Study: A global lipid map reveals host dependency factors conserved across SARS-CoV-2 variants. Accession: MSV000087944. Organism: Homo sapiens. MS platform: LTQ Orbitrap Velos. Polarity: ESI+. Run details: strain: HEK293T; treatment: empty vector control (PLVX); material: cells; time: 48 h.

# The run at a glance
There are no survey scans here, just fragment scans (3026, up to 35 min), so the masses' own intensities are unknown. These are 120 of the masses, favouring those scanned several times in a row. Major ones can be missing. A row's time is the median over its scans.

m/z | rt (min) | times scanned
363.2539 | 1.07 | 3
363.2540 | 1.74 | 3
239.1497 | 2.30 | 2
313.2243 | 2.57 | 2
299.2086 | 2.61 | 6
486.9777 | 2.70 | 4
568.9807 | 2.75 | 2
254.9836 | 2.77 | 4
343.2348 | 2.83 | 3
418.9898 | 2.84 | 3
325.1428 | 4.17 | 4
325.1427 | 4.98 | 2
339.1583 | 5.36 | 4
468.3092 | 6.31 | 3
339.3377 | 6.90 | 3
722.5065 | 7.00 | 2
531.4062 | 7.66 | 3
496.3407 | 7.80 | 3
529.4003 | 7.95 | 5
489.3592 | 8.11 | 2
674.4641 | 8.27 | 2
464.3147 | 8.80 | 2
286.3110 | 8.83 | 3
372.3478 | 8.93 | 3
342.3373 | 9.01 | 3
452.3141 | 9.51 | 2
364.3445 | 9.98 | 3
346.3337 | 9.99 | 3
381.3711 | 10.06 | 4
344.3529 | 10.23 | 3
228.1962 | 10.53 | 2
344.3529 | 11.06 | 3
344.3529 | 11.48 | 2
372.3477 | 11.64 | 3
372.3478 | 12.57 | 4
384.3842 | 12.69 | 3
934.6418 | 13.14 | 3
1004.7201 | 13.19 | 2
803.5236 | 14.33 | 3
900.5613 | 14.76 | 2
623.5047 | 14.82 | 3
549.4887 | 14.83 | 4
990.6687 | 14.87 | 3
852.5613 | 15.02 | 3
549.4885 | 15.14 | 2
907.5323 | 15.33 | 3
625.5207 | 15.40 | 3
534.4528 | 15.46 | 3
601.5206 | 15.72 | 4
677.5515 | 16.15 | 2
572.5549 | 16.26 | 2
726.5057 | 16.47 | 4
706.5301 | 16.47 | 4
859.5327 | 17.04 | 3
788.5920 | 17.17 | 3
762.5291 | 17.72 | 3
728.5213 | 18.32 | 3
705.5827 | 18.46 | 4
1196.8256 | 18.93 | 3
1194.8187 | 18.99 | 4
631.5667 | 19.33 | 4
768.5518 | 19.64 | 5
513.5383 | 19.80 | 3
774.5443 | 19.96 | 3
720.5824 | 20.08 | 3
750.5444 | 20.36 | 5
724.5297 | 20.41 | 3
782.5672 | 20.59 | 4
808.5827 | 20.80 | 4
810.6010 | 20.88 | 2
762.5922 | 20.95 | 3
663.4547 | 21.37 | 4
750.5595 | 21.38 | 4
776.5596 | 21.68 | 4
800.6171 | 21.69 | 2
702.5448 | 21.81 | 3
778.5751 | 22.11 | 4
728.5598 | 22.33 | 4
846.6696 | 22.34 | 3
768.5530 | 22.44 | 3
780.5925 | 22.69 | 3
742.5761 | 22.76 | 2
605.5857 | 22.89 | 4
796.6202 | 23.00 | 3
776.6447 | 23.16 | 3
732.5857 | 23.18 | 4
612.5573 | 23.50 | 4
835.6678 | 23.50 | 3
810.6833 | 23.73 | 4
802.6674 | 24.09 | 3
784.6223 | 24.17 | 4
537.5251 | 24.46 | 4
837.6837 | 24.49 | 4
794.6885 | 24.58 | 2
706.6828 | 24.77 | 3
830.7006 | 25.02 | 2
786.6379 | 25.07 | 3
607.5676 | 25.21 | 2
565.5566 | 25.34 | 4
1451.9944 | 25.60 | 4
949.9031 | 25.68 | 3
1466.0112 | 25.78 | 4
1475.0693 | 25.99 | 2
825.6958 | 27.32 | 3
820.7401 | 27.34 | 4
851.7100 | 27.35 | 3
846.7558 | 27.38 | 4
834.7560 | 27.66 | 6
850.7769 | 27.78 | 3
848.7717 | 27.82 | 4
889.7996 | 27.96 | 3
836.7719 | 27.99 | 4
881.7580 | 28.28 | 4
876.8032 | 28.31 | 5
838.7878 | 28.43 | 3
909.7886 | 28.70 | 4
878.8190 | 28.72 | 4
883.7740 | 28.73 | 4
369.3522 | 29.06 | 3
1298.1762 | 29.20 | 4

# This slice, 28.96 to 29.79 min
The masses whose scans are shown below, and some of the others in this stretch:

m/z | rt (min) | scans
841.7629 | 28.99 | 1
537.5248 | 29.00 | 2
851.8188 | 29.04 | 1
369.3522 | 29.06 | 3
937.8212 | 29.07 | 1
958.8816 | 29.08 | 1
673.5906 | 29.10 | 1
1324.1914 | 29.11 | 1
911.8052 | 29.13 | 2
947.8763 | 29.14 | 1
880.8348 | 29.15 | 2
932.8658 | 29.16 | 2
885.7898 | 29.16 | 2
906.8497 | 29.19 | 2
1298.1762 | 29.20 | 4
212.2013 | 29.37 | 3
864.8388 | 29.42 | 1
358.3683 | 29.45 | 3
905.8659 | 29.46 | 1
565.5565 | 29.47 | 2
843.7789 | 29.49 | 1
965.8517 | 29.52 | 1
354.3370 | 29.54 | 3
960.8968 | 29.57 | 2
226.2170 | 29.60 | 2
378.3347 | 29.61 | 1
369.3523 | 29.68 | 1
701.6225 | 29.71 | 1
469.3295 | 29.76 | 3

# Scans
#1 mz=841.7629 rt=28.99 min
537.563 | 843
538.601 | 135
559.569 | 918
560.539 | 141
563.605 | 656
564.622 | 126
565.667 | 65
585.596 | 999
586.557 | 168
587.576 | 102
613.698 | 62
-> Best ion formula, uncertain: C53H102NaO5+.
Peak formulas, by exact mass:
- 537.563 = C36H73O2+
- 585.596 = C39H78NaO+

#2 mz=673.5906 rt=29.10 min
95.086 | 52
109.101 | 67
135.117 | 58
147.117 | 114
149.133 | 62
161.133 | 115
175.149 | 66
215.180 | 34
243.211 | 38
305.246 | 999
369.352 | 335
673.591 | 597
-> C45H78NaO2+; most likely C45H78O2 as [M+Na]+. No structure assigned. Estimated probability 0.97.
Peak formulas, by exact mass:
- 95.086 = C7H11+
- 109.101 = C8H13+
- 135.117 = C10H15+
- 147.117 = C11H15+
- 149.133 = C11H17+
- 161.133 = C12H17+
- 175.149 = C13H19+
- 305.246 = C18H34NaO2+
- 369.352 = C27H45+
- 673.591 = precursor

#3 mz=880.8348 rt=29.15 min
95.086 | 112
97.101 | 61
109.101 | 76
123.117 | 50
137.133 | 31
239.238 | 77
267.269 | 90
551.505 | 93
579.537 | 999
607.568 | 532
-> triacylglycerol; TG 52:0; C55H106O6; [M+NH4]+. Only the total of carbons and double bonds is known.
Peak formulas, by exact mass:
- 95.086 = C7H11+
- 97.101 = C7H13+
- 109.101 = C8H13+
- 123.117 = C9H15+
- 239.238 = C16H31O+
- 267.269 = C18H35O+
- 551.505 = C35H67O4+
- 579.537 = C37H71O4+
- 607.568 = C39H75O4+

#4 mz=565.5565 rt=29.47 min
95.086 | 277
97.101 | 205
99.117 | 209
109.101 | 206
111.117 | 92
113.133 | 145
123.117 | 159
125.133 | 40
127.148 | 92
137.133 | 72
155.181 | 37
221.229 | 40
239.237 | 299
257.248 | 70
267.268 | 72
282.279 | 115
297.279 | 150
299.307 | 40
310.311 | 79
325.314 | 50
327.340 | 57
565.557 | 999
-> Tentative formulas, best first: C37H73O3+ 0.78. If right, neutral C37H72O3, [M+H]+. Under C37H73O3+: peaks explained: 297.279 C19H37O2+, 267.268 C18H35O+, 257.248 C16H33O2+, 239.237 C16H31O+, 137.133 C10H17+, 127.148 C9H19+, 125.133 C9H17+, 123.117 C9H15+, 113.133 C8H17+, 111.117 C8H15+, 109.101 C8H13+, 99.117 C7H15+, 97.101 C7H13+, 95.086 C7H11+.

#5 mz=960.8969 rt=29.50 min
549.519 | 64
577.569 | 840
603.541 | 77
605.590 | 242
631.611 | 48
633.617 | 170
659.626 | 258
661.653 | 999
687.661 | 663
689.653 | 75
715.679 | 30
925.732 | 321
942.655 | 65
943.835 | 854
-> Best ion formula, uncertain: C61H118NO6+.

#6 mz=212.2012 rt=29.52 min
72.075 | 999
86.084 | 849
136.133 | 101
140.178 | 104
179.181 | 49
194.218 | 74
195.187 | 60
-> Best ion formula, uncertain: C13H26NO+. Some main peaks are unassigned, so the spectrum may be mixed.

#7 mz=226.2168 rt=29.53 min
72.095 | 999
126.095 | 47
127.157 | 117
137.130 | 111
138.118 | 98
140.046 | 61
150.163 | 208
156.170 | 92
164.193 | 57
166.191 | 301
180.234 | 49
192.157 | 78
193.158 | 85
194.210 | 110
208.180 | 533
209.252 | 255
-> Best ion formula, uncertain: C14H28NO+. This scan alone may not settle the call. Some main peaks are unassigned, so the spectrum may be mixed.

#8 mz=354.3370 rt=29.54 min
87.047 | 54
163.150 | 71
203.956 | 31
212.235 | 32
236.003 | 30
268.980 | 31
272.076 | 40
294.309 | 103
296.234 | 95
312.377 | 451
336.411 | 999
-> Best ion formula, uncertain: C22H44NO2+. This scan alone may not settle the call. Some main peaks are unassigned, so the spectrum may be mixed.

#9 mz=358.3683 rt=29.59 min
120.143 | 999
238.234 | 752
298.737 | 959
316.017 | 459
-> Best ion formula, uncertain: C22H48NO2+.

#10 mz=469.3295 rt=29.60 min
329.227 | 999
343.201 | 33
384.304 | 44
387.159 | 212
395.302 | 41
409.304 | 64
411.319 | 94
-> Best ion formula, uncertain: C28H46NaO4+. This scan alone may not settle the call.

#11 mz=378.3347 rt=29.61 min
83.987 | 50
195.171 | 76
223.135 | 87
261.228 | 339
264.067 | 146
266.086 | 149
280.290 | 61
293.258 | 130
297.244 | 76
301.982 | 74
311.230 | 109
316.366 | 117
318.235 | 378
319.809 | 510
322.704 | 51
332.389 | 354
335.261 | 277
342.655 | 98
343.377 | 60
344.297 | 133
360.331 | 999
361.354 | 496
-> Best ion formula, uncertain: C22H45NNaO2+. This ion alone may not settle the call. Some main peaks are unassigned, so the spectrum may be mixed.

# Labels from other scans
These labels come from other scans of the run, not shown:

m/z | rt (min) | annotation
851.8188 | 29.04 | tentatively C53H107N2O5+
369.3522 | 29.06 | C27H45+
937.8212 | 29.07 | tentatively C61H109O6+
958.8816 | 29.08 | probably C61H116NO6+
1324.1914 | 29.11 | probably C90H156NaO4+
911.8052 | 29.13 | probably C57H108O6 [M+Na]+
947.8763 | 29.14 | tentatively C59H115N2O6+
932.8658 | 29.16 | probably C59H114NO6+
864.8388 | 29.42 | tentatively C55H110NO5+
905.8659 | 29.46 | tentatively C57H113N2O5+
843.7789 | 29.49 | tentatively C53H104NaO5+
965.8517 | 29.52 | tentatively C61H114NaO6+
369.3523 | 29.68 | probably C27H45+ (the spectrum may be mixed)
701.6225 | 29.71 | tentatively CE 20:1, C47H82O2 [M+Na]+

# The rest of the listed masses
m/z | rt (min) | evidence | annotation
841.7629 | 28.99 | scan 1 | tentatively C53H102NaO5+
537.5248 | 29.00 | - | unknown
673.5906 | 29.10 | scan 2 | probably C45H78O2 [M+Na]+
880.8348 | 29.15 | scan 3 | TG 52:0, C55H106O6 [M+NH4]+
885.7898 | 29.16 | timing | probably [M+Na]+ of the molecule that gives 880.8348 (TG 52:0)
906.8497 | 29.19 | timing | probably [M+NH4]+ of the molecule that gives 911.8052 (C57H108O6)
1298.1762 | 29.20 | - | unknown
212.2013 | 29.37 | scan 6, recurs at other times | tentatively C13H26NO+ (the spectrum may be mixed) (perhaps background, or a peak's tail)
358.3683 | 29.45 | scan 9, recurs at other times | tentatively C22H48NO2+ (perhaps background, or a peak's tail)
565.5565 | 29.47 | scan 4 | unknown
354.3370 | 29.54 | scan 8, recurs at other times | tentatively C22H44NO2+ (the spectrum may be mixed) (perhaps background, or a peak's tail)
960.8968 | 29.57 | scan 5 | tentatively C61H118NO6+
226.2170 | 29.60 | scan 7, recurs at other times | tentatively C14H28NO+ (the spectrum may be mixed) (perhaps background, or a peak's tail)
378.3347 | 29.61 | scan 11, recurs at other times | tentatively C22H45NNaO2+ (the spectrum may be mixed) (perhaps background, or a peak's tail)
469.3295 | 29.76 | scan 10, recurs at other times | tentatively C28H46NaO4+ (perhaps background, or a peak's tail)

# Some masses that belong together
- At 29.13 min, 2 masses probably come from one molecule, C57H108O6: 911.8052 [M+Na]+ and 906.8497 [M+NH4]+.
- At 29.15 min, 2 masses probably come from one molecule, TG 52:0 (C55H106O6): 880.8348 [M+NH4]+ and 885.7898 [M+Na]+.